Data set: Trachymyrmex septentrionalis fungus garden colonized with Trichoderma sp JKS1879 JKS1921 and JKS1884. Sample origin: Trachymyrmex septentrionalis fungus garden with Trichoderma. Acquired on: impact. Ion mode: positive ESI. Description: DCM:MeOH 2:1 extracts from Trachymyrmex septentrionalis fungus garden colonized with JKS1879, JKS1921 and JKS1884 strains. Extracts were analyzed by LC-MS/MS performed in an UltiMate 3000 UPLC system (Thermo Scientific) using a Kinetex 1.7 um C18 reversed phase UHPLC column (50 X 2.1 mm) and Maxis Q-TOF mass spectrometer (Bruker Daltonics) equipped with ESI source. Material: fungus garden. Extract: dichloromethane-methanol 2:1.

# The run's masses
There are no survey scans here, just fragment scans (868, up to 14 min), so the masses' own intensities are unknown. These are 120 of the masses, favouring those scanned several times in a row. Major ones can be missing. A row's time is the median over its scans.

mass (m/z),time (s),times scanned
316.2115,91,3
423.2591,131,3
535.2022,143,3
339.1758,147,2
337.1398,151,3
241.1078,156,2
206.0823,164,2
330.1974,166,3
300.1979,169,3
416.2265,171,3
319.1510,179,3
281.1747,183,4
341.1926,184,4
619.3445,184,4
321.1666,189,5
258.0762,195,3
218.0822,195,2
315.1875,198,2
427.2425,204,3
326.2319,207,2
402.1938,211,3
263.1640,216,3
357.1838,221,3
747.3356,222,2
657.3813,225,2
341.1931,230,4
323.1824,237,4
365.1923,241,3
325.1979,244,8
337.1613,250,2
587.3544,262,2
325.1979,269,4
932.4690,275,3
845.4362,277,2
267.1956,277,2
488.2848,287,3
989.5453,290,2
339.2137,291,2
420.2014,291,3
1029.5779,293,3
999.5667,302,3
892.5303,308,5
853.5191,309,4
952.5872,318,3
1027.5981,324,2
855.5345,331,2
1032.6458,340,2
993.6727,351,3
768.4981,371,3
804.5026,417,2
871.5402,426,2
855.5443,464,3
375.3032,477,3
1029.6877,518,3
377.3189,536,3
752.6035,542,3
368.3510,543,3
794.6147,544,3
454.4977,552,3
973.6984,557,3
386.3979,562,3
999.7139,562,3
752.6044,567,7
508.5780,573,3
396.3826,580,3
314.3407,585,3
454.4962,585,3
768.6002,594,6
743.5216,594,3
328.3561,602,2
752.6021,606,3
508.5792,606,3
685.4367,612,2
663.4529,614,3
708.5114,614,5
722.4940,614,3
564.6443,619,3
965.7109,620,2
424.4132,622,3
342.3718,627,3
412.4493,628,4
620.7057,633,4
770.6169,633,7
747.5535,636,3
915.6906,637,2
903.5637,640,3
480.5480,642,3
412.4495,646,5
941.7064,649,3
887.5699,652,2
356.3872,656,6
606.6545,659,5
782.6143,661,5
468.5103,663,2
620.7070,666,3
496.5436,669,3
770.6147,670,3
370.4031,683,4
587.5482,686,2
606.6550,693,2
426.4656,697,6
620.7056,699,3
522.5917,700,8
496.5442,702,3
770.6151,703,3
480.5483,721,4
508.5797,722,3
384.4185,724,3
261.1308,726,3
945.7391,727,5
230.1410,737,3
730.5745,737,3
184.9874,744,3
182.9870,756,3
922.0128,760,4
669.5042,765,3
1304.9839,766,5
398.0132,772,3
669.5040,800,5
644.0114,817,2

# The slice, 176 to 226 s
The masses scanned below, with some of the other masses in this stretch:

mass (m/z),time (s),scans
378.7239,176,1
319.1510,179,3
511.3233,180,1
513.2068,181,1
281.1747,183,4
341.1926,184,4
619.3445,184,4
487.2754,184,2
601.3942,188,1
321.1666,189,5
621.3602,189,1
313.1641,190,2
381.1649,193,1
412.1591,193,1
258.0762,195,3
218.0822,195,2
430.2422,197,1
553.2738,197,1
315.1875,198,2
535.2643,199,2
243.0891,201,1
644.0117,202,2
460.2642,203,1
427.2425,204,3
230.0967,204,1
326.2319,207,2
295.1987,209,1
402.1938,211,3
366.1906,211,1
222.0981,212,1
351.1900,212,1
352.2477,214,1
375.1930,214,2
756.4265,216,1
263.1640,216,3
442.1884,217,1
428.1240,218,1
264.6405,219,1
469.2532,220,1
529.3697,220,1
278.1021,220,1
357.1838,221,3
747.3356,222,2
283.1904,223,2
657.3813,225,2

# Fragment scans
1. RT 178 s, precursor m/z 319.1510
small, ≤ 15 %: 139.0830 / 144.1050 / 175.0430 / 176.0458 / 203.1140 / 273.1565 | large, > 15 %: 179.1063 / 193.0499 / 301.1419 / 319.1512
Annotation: Losses from the precursor: H2O to 301.1419. No confident formula. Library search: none.

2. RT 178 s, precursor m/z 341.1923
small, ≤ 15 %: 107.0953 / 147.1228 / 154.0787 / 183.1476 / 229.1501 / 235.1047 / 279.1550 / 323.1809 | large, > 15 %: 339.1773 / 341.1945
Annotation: No confident formula. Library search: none.

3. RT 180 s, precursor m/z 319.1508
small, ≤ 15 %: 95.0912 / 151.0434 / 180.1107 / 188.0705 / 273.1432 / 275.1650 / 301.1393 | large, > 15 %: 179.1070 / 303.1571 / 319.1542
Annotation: No confident formula. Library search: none.

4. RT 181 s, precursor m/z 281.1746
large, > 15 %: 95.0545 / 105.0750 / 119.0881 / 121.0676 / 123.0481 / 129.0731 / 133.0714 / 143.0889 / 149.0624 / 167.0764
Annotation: Composition C16H25O4+; not identified further. Some main peaks are unassigned, so the spectrum may be mixed.

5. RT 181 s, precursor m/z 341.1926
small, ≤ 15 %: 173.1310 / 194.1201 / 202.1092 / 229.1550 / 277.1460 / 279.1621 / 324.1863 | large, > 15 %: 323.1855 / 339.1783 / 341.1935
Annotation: Losses from the precursor: H2O to 323.1855. Tentative formulas, best first: C13H29N2O8+ 0.09. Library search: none.

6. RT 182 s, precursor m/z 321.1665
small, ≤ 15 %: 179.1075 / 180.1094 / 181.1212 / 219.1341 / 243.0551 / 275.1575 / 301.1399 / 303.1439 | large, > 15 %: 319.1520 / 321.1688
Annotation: No confident formula. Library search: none.

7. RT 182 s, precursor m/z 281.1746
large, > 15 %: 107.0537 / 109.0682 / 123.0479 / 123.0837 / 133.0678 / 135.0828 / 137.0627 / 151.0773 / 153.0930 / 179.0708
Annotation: Composition C16H25O4+; not identified further. Some main peaks are unassigned, so the spectrum may be mixed.

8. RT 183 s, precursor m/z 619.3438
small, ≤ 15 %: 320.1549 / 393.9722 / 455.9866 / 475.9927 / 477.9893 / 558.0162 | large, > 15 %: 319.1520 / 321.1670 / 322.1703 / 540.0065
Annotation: Ion formula probably C32H52NaO10+.

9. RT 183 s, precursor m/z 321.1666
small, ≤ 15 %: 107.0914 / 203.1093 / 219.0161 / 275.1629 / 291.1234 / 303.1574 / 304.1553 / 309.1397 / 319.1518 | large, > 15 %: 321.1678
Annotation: Ion formula probably C16H26NaO5+.

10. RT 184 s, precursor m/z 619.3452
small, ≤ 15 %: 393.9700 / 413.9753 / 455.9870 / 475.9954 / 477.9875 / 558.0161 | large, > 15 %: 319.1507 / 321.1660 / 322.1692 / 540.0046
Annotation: Ion formula probably C32H52NaO10+.
Annotated peaks:
- 321.1660 C25H21+
- 319.1507 C25H19+

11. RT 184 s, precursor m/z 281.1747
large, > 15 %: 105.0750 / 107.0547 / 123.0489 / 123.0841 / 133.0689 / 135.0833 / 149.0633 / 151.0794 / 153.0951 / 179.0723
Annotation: Composition C16H25O4+; not identified further. Some main peaks are unassigned, so the spectrum may be mixed.

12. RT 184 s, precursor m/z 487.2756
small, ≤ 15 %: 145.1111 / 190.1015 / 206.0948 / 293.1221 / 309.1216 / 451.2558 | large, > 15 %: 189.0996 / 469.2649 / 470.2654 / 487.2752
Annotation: Losses from the precursor: 2 H2O to 451.2558. Tentative formulas, best first: C22H39N4O8+ 0.24. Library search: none.

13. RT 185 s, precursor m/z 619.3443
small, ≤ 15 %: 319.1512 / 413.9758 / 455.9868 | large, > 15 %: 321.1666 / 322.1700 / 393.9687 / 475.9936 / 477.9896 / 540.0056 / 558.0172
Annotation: Ion formula probably C32H52NaO10+. Some main peaks are unassigned, so the spectrum may be mixed.

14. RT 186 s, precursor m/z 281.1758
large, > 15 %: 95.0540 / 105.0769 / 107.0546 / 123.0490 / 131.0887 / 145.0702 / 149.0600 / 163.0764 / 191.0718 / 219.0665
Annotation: Ion formula probably C16H25O4+. Some main peaks are unassigned, so the spectrum may be mixed.

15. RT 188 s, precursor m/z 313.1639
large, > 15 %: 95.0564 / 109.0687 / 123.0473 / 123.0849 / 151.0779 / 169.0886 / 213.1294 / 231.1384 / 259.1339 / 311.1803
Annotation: Likely formula C16H24O6 ([M+H]+, ion C16H25O6+). Some main peaks are unassigned, so the spectrum may be mixed.

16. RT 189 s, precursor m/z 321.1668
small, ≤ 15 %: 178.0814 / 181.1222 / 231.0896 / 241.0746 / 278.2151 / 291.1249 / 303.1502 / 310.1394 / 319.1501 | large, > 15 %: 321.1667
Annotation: Ion formula probably C16H26NaO5+.

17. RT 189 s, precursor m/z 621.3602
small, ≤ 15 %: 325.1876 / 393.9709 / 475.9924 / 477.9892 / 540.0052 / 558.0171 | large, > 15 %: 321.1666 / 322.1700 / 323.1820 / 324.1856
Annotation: Tentative formulas, best first: C27H58O13P+ 0.15. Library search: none.

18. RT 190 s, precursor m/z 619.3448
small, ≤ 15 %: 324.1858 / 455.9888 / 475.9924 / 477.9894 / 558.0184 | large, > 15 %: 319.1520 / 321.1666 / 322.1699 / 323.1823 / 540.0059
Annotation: Ion formula probably C32H52NaO10+.

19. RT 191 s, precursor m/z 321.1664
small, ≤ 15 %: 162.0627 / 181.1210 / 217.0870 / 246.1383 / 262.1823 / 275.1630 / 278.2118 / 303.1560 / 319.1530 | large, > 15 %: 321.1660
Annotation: Losses from the precursor: CH2O2 to 275.1630. No confident formula. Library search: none.

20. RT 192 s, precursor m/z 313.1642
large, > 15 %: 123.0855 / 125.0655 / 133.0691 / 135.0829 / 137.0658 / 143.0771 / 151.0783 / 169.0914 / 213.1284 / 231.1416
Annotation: Ion formula probably C16H25O6+. Some main peaks are unassigned, so the spectrum may be mixed.

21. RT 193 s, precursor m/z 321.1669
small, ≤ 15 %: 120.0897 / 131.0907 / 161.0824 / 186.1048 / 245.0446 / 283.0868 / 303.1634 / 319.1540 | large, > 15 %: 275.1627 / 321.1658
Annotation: Losses from the precursor: CH2O2 to 275.1627. No confident formula. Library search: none.

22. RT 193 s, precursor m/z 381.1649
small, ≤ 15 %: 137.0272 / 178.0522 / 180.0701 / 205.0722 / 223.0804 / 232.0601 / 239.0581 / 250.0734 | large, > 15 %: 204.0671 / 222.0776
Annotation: Likely formula C18H24N2O7 ([M+H]+, ion C18H25N2O7+). Class: Carboxylic acids and derivatives.
Annotated peaks:
- 232.0601 C12H10NO4+
- 222.0776 C11H12NO4+
- 204.0671 C11H10NO3+
- 178.0522 C9H8NO3+

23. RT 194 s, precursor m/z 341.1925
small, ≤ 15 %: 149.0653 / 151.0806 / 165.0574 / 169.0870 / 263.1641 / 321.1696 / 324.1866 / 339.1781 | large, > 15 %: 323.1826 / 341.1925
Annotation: Likely formula C16H30O6 ([M+Na]+, ion C16H30NaO6+).
Annotated peaks:
- 341.1925 C16H30NaO6+ precursor
- 323.1826 C16H28NaO5+
- 169.0870 C9H13O3+

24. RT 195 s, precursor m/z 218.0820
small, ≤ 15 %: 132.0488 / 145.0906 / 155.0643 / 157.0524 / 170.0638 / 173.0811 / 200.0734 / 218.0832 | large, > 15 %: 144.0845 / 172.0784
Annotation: Losses from the precursor: H2O to 200.0734, CH2O2 to 172.0784. No confident formula. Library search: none.

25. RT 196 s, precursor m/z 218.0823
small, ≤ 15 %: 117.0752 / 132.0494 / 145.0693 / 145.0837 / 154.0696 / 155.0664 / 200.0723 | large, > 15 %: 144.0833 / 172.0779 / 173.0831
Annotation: Losses from the precursor: CH2O2 to 172.0779, C2H2O3 to 144.0833. Tentative formulas, best first: C12H12NO3+ 0.88. Top candidate: [M+H]+ of C12H11NO3. If C12H12NO3+: fragments: 200.0723 C12H10NO2+, 172.0779 C11H10NO+. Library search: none.

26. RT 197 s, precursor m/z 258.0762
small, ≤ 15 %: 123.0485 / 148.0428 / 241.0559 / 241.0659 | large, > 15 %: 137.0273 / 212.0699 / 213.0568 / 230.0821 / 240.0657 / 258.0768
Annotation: Losses from the precursor: CO to 230.0821, CH3NO to 213.0568. No confident formula. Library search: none.

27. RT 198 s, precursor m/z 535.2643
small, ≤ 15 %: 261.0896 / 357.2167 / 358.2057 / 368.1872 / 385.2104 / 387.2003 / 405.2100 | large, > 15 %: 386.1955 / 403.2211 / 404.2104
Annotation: Ion formula probably C27H39N2O9+.
Annotated peaks:
- 405.2100 C26H29O4+
- 404.2104 C22H30NO6+
- 403.2211 C19H33NO8+•
- 368.1872 C22H26NO4+
- 261.0896 C13H13N2O4+

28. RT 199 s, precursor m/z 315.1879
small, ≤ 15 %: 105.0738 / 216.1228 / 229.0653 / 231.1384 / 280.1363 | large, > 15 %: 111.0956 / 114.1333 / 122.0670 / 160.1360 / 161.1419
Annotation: No confident formula. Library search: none.

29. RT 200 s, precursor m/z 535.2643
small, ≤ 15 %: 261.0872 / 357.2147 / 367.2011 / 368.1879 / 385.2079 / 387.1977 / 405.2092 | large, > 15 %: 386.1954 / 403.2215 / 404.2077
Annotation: Ion formula probably C27H39N2O9+.
Annotated peaks:
- 404.2077 C22H30NO6+
- 403.2215 C19H33NO8+•
- 368.1879 C22H26NO4+
- 357.2147 C15H33O9+
- 261.0872 C13H13N2O4+

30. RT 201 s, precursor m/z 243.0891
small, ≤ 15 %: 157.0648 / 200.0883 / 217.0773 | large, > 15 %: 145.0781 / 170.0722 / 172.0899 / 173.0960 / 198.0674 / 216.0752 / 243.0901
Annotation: Likely lumichrome, Cc1cc2nc3[nH]c(=O)[nH]c(=O)c3nc2cc1C (C12H10N4O2, [M+H]+).

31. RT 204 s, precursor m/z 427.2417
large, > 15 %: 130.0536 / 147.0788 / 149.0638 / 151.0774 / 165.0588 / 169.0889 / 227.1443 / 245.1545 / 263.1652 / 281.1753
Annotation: Fragments with one fitting formula: 151.0774 C9H11O2+. No confident formula. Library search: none.

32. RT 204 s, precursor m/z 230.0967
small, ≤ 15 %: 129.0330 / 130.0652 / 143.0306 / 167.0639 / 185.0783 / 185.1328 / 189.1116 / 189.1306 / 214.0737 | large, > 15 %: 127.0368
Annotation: Ion formula probably C9H16N3O2S+.

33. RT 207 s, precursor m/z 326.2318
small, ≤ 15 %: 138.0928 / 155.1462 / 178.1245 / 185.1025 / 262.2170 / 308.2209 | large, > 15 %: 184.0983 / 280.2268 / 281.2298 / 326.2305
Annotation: Likely formula C18H31NO4 ([M+H]+, ion C18H32NO4+).
Annotated peaks:
- 326.2305 C18H32NO4+ precursor
- 280.2268 C17H30NO2+
- 262.2170 C17H28NO+
- 184.0983 C9H14NO3+
- 138.0928 C8H12NO+

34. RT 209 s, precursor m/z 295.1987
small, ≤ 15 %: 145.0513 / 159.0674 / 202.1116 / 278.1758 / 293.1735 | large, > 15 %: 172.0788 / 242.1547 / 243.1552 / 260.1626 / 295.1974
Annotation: Losses from the precursor: NH3 to 278.1758, H2O + NH3 to 260.1626. No confident formula. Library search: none.

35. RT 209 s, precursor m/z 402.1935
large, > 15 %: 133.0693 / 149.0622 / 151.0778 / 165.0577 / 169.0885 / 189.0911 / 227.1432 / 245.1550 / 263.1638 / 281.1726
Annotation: Likely formula C19H31NO6S ([M+H]+, ion C19H32NO6S+).
Annotated peaks:
- 263.1638 C16H23O3+
- 245.1550 C16H21O2+
- 227.1432 C16H19O+
- 189.0911 C12H13O2+
- 169.0885 C12H11N+•
- 133.0693 C6H13OS+

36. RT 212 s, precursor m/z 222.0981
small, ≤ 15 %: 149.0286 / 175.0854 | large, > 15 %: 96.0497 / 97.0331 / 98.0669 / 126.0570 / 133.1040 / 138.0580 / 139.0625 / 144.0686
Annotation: Likely formula C8H15NO6 ([M+H]+, ion C8H16NO6+). Some main peaks are unassigned, so the spectrum may be mixed.

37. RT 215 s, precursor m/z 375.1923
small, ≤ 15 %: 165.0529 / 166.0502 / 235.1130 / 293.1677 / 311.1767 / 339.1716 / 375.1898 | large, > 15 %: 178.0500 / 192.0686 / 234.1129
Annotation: Likely formula C20H26N2O5 ([M+H]+, ion C20H27N2O5+).
Annotated peaks:
- 375.1898 C20H27N2O5+ precursor
- 339.1716 C20H23N2O3+
- 311.1767 C19H23N2O2+
- 293.1677 C19H21N2O+
- 235.1130 C17H15O+
- 234.1129 C13H16NO3+
- 192.0686 C13H8N2+•
- 178.0500 C9H8NO3+
- 166.0502 C8H8NO3+

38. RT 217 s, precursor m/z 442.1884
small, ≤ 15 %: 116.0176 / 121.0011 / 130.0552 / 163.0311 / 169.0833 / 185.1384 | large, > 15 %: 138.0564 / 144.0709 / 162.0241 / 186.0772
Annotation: Ion formula probably C21H32NO7S+.
Annotated peaks:
- 186.0772 C8H12NO4+
- 162.0241 C5H8NO3S+
- 138.0564 C7H8NO2+
- 116.0176 C4H6NOS+

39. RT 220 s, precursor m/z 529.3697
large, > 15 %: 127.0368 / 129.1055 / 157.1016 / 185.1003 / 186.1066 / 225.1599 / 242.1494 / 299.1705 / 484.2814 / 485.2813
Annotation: Fragments with one fitting formula: 157.1016 C12H13+. No confident formula. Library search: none.

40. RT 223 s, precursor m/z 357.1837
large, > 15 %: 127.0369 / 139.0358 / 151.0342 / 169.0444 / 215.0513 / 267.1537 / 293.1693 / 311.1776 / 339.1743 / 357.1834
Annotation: Losses from the precursor: H2O to 339.1743, CH2O2 + H2O to 293.1693. No confident formula. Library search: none.

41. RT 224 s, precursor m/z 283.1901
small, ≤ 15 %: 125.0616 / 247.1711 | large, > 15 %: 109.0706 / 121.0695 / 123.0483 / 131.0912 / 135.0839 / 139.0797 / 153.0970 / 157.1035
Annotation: Composition C16H27O4+; not identified further. A better scan would help confirm this. Some main peaks are unassigned, so the spectrum may be mixed.

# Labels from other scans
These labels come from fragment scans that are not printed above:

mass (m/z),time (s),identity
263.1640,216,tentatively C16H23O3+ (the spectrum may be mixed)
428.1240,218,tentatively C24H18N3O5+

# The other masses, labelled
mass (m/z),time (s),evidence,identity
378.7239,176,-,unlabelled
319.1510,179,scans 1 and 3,unlabelled
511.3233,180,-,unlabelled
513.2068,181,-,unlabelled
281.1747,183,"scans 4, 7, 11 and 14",probably C16H25O4+ (the spectrum may be mixed)
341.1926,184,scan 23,probably C16H30O6 [M+Na]+
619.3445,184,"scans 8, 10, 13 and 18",tentatively C32H52NaO10+
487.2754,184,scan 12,unlabelled
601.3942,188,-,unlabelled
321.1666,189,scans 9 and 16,tentatively C16H26NaO5+
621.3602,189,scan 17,unlabelled
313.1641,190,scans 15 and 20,probably C16H24O6 [M+H]+ (the spectrum may be mixed)
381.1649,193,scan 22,probably C18H24N2O7 [M+H]+
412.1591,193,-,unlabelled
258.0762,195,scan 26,unlabelled
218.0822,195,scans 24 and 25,unlabelled
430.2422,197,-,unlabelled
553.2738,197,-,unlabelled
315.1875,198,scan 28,unlabelled
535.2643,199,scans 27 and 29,tentatively C27H39N2O9+
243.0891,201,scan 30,"likely lumichrome, C12H10N4O2 [M+H]+"
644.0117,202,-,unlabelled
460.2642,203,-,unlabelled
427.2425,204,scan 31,unlabelled
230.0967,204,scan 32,tentatively C9H16N3O2S+
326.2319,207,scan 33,probably C18H31NO4 [M+H]+
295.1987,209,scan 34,unlabelled
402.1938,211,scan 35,probably C19H31NO6S [M+H]+
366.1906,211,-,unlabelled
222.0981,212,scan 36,probably C8H15NO6 [M+H]+ (the spectrum may be mixed)
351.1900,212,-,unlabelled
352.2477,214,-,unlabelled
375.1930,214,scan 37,probably C20H26N2O5 [M+H]+
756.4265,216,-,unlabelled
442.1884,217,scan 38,tentatively C21H32NO7S+
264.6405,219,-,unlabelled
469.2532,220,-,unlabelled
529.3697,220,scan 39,unlabelled
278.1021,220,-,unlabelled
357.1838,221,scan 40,unlabelled
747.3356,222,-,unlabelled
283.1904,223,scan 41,probably C16H27O4+ (the spectrum may be mixed)
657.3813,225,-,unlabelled